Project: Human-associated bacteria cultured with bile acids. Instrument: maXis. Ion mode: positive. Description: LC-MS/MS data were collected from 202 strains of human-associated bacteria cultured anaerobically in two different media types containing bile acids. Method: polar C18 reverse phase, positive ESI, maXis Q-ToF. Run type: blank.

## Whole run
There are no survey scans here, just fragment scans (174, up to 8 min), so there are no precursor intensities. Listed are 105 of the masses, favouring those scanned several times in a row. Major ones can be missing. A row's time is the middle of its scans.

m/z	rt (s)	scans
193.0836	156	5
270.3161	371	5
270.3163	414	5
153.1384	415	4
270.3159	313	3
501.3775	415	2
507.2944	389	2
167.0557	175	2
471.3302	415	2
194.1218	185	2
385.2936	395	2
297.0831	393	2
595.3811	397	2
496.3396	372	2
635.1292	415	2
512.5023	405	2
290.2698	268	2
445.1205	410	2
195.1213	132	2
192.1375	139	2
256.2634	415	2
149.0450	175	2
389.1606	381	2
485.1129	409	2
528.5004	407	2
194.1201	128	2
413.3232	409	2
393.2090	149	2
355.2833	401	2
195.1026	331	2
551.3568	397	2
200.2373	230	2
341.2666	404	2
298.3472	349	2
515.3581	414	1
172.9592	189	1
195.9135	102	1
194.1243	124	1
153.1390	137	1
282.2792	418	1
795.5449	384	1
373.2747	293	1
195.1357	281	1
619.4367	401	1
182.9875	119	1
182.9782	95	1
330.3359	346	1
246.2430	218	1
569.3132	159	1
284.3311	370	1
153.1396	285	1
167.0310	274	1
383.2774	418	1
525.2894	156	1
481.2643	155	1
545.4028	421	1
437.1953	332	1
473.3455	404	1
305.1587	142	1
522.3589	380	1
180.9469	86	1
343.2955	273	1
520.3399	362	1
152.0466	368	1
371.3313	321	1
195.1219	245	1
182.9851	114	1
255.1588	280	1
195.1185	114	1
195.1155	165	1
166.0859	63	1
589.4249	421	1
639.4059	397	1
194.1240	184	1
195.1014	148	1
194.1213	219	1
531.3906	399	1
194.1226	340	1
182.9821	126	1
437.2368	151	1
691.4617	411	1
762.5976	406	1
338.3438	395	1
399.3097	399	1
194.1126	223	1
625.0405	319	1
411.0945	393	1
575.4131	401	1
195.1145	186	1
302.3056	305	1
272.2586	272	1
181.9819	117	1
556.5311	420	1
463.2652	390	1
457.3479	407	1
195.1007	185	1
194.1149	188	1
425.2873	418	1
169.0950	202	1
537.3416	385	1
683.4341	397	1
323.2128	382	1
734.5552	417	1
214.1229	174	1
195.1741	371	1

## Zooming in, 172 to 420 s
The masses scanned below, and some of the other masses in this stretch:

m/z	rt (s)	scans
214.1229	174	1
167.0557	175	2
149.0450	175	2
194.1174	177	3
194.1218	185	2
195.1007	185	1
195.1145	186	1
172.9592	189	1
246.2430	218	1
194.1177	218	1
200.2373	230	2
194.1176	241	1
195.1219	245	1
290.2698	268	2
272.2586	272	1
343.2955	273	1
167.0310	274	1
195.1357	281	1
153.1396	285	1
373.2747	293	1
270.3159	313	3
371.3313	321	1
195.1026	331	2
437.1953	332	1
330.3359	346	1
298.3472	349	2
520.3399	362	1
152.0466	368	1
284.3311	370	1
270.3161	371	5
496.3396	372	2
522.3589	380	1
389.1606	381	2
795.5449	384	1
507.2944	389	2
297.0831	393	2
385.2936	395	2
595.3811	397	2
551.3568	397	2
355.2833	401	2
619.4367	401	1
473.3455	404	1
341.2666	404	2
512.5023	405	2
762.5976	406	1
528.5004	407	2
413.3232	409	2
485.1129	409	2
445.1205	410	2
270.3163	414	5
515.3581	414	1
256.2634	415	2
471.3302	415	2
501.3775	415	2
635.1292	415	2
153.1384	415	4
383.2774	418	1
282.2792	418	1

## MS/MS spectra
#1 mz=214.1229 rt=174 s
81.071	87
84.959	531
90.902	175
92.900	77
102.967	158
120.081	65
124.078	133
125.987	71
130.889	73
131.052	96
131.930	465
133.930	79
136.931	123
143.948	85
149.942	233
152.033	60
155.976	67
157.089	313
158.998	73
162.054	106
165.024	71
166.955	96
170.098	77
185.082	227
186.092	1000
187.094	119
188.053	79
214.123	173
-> Likely formula C14H15NO ([M+H]+, ion C14H16NO+). Much of the strong signal is not assigned to this ion.

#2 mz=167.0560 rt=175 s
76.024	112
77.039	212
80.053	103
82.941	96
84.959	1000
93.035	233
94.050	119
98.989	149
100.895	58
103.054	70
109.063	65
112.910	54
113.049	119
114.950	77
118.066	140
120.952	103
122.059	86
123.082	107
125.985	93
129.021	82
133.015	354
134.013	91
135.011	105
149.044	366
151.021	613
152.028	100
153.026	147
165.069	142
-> Best ion formula, uncertain: C5H11O6+. This scan alone may not settle the call. Much of the strong signal is not assigned to this ion.

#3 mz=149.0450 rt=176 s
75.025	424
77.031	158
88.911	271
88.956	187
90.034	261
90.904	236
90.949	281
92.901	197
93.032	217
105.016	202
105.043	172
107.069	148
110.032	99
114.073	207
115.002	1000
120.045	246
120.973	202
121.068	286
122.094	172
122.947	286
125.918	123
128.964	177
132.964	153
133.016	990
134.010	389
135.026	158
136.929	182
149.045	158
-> Best ion formula, uncertain: C6H13S2+. This scan alone may not settle the call. Much of the strong signal is not assigned to this ion.

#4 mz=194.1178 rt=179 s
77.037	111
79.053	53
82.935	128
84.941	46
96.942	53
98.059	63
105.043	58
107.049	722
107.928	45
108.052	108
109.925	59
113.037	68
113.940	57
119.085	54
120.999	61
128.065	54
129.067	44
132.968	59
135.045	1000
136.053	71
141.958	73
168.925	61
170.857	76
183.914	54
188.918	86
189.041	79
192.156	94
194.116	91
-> Composition C11H16NO2+; not identified further. This scan alone may not settle the call. Confidence 0.98.
Possible structures (probability):
  0.13 (4-carboxyphenyl)methyl-trimethylazanium, C[N+](C)(C)Cc1ccc(C(=O)O)cc1 as [M]+
  0.03 2-phenyl-2-(trimethylazaniumyl)acetate, C[N+](C)(C)C(C(=O)[O-])c1ccccc1 as [M+H]+
  0.03 C[N+](C)(C)CC(=O)c1ccc(O)cc1 as [M]+ (in silico)
  0.81 other
Assigned peaks:
  98.059 C5H8NO+ (loss of C6H8O)
  107.049 C7H7O+ (loss of C4H9NO)
  119.085 C9H11+ (loss of C2H5NO2)
  135.045 C8H7O2+ (loss of C3H9N)
  194.116 C11H16NO2+ (precursor)

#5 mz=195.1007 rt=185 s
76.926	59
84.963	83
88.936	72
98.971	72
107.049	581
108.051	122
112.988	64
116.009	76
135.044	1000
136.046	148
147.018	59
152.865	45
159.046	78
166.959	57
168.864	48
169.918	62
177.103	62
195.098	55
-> Likely formula C11H14O3 ([M+H]+, ion C11H15O3+). This scan alone may not settle the call. Confidence 0.86.
Assigned peaks:
  107.049 C7H7O+ (loss of C4H8O2)
  135.044 C8H7O2+ (loss of C3H8O)

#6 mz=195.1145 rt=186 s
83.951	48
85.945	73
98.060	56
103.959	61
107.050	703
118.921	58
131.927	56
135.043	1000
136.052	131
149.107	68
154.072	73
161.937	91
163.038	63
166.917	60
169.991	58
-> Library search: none. No formula scored well. Fragments with one fitting formula: 107.050 C7H7O+, 98.060 C5H8NO+.

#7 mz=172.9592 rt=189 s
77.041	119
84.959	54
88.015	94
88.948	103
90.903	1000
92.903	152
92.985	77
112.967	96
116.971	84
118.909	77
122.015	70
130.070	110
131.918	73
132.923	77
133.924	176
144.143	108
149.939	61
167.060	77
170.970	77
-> Reads as inorganic or metal-containing ion. Confidence 0.65.

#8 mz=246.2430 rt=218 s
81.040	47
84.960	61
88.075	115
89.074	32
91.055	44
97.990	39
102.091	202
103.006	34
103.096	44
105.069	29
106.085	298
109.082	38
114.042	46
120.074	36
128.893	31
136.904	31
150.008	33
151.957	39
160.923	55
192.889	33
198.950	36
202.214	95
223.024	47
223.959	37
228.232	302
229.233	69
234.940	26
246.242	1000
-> Composition C14H32NO2+; not identified further. This scan alone may not settle the call.

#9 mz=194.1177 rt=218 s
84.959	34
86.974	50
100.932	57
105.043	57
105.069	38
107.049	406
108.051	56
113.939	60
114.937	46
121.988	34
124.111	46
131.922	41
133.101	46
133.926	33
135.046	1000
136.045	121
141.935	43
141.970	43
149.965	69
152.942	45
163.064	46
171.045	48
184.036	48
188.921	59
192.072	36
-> Composition C11H16NO2+; not identified further. This scan alone may not settle the call. Much of the strong signal is not assigned to this ion.

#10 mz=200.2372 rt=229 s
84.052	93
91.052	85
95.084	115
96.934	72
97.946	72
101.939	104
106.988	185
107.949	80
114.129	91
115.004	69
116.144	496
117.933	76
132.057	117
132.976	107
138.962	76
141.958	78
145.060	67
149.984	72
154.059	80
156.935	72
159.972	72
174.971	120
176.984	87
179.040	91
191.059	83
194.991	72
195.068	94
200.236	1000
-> Best ion formula, uncertain: C13H30N+.

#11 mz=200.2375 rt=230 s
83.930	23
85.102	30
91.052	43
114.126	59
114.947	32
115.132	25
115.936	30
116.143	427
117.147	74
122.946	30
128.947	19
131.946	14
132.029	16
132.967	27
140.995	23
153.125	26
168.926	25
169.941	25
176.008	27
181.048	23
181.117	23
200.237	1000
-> Composition C13H30N+; not identified further. Confidence 0.91.
Assigned peaks:
  85.102 C6H13+
  116.143 C7H18N+ (loss of C6H12)
  200.237 C13H30N+ (precursor)

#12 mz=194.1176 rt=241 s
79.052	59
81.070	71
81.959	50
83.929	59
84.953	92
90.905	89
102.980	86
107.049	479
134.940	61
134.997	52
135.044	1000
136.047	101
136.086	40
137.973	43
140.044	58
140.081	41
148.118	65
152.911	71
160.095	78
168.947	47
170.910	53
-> Composition C11H16NO2+; not identified further. This scan alone may not settle the call. Confidence 0.98.
Possible structures (probability):
  0.13 (4-carboxyphenyl)methyl-trimethylazanium, C[N+](C)(C)Cc1ccc(C(=O)O)cc1 as [M]+
  0.03 2-phenyl-2-(trimethylazaniumyl)acetate, C[N+](C)(C)C(C(=O)[O-])c1ccccc1 as [M+H]+
  0.03 C[N+](C)(C)CC(=O)c1ccc(O)cc1 as [M]+ (in silico)
  0.81 other
Assigned peaks:
  81.070 C6H9+
  107.049 C7H7O+ (loss of C4H9NO)
  135.044 C8H7O2+ (loss of C3H9N)

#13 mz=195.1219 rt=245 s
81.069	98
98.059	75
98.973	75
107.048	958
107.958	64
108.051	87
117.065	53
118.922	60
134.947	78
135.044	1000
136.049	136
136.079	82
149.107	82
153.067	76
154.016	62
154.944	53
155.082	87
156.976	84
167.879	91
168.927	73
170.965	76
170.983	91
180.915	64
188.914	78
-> Best ion formula, uncertain: C11H16NO2+. What was isolated is the M+1 isotope of that ion. Confidence 0.69.

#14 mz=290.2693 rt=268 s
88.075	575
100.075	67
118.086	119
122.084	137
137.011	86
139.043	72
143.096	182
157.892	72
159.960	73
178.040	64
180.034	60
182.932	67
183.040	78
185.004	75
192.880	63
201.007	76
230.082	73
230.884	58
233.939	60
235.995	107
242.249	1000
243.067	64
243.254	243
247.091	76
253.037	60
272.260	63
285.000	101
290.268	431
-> Best ion formula, uncertain: C16H36NO3+.

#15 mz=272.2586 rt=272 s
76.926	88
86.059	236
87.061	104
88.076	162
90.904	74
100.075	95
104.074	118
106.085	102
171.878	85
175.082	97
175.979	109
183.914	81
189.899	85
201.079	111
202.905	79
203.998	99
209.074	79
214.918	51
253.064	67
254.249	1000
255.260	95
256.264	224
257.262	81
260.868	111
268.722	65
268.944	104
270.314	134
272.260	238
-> Likely formula C16H33NO2 ([M+H]+, ion C16H34NO2+).

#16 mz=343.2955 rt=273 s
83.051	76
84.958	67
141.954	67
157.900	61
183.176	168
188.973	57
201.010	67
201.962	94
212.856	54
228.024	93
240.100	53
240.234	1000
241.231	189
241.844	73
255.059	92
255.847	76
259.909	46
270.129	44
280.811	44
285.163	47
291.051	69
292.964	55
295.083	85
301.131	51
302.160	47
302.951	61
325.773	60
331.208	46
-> Composition C19H39N2O3+; not identified further. Confidence 0.94.
Assigned peaks:
  240.234 C15H30NO+

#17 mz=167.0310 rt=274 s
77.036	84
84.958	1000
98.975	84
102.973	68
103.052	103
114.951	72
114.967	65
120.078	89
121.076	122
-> Reads as inorganic or metal-containing ion. Confidence 0.65.

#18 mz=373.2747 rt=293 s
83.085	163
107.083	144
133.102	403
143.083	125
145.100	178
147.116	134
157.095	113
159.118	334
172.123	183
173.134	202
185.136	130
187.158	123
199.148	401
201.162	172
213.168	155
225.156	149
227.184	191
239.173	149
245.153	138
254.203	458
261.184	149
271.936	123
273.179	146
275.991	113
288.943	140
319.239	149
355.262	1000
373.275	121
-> Composition C24H37O3+; not identified further. Confidence 0.99.
Assigned peaks:
  83.085 C6H11+
  133.102 C10H13+
  145.100 C11H13+
  147.116 C11H15+
  159.118 C12H15+
  199.148 C15H19+
  245.153 C16H21O2+
  254.203 C19H26+•
  261.184 C17H25O2+
  355.262 C24H35O2+ (loss of H2O)
  373.275 C24H37O3+ (precursor)

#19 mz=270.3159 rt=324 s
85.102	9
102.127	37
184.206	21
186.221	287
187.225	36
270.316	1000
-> Composition C18H40N+; not identified further. Confidence 1.00.
Assigned peaks:
  102.127 C6H16N+
  184.206 C12H26N+ (loss of C6H14)
  186.221 C12H28N+ (loss of C6H12)
  270.316 C18H40N+ (precursor)

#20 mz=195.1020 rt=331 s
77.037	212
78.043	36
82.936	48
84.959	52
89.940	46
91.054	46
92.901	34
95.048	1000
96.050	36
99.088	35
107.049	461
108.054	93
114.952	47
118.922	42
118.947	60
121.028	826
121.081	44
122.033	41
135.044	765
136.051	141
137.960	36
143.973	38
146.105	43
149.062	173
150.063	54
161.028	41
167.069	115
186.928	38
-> Likely formula C11H14O3 ([M+H]+, ion C11H15O3+). Confidence 0.97.
Possible structures for C11H14O3 [M+H]+ (probability):
  0.17 Ethyl 4-ethoxybenzoate, CCOC(=O)c1ccc(OCC)cc1
  0.03 1-(4-ethoxyphenyl)-2-methoxyethanone, CCOc1ccc(C(=O)COC)cc1
  0.80 other
Assigned peaks:
  91.054 C7H7+
  95.048 C6H7O+
  107.049 C7H7O+ (loss of C4H8O2)
  121.028 C7H5O2+ (loss of C4H10O)
  135.044 C8H7O2+ (loss of C3H8O)
  167.069 C9H11O3+ (loss of C2H4)

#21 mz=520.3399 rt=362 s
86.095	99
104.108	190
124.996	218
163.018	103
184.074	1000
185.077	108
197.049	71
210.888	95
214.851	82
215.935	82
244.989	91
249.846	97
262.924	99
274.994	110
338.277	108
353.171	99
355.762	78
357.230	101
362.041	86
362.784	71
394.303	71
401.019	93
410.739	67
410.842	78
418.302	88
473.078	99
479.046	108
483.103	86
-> Fragments are those of a lysophosphatidylcholine. Mass fits LPC 18:2, C26H50NO7P, as [M+H]+.
Assigned peaks:
  104.108 C5H14NO+
  184.074 C5H15NO4P+
  353.171 C15H30O7P+

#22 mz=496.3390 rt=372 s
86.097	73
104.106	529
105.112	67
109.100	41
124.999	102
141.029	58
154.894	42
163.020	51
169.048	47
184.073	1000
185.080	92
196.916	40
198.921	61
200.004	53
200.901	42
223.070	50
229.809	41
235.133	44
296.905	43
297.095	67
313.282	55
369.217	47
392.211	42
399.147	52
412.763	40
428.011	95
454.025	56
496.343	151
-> Level 3: LPC 16:0 | C24H50NO7P | [M+H]+. Branching and the place of the chain on the backbone are not determined.
Assigned peaks:
  86.097 C5H12N+
  104.106 C5H14NO+
  109.100 C8H13+
  124.999 C2H6O4P+
  184.073 C5H15NO4P+
  185.080 C9H13O4+
  235.133 C14H19O3+
  496.343 C24H51NO7P+ (precursor)

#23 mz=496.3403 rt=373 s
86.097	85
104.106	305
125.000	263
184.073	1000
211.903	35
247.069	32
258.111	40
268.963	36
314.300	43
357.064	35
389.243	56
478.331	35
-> [M+H]+ of LPC 16:0, C24H50NO7P (rule-based lipid annotation).
Assigned peaks:
  86.097 C5H12N+
  104.106 C5H14NO+
  125.000 C2H6O4P+
  184.073 C5H15NO4P+

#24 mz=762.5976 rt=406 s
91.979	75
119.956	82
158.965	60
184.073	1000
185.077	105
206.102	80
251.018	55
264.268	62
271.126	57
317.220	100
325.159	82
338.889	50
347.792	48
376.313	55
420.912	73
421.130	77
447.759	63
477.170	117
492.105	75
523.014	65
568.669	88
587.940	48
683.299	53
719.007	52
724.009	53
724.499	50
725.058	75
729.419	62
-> [M+H]+ of PC 34:0, C42H84NO8P (rule-based lipid annotation).
Assigned peaks:
  184.073 C5H15NO4P+
  206.102 C8H16NO5+
  264.268 C18H34N+

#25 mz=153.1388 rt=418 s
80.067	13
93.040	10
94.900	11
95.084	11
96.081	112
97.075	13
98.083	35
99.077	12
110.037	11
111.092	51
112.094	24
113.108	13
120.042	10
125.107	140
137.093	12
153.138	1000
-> Composition C9H17N2+; not identified further. Confidence 1.00.
Assigned peaks:
  96.081 C6H10N+ (loss of C3H7N)
  111.092 C6H11N2+ (loss of C3H6)
  113.108 C6H13N2+ (loss of C3H4)
  125.107 C7H13N2+ (loss of C2H4)
  153.138 C9H17N2+ (precursor)

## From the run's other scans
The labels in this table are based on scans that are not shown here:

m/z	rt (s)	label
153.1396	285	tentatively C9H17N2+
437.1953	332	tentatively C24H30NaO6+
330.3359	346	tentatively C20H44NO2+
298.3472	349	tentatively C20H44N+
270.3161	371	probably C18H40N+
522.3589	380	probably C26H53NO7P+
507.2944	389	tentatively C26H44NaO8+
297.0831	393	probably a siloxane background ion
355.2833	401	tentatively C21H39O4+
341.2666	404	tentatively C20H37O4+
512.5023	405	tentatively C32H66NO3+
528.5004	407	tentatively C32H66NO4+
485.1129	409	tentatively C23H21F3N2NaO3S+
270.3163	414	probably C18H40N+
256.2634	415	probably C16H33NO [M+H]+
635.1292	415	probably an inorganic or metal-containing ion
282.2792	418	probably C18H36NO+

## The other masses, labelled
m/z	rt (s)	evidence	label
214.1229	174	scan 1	probably C14H15NO [M+H]+ (the spectrum may be mixed)
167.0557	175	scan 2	tentatively C5H11O6+ (the spectrum may be mixed)
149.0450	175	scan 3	tentatively C6H13S2+ (the spectrum may be mixed)
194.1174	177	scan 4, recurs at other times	probably C11H16NO2+ (perhaps background, or a peak's tail)
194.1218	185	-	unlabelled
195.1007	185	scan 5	probably C11H14O3 [M+H]+
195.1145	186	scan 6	unlabelled
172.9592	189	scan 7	probably an inorganic or metal-containing ion
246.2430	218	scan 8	probably C14H32NO2+
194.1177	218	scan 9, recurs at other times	probably C11H16NO2+ (the spectrum may be mixed) (perhaps background, or a peak's tail)
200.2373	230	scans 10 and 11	tentatively C13H30N+
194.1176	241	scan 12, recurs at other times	probably C11H16NO2+ (perhaps background, or a peak's tail)
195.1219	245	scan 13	perhaps an isotope peak of C11H16NO2+
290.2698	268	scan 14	tentatively C16H36NO3+
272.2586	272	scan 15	probably C16H33NO2 [M+H]+
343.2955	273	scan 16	C19H39N2O3+
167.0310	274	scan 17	probably an inorganic or metal-containing ion
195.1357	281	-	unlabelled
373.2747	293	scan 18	C24H37O3+
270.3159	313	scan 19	C18H40N+
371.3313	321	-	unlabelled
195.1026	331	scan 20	probably C11H14O3 [M+H]+
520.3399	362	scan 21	LPC 18:2, C26H50NO7P [M+H]+
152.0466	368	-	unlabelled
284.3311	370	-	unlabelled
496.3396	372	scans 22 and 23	LPC 16:0, C24H50NO7P [M+H]+
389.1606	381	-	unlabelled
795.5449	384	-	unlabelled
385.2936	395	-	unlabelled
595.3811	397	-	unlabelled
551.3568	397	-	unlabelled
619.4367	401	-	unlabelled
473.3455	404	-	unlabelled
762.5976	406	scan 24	PC 34:0, C42H84NO8P [M+H]+
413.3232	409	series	likely an ethoxylated polymer, one of a series 44.026 Da apart in neutral mass
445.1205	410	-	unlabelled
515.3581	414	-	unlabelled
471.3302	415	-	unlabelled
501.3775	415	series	likely an ethoxylated polymer, one of a series 44.026 Da apart in neutral mass
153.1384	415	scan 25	C9H17N2+
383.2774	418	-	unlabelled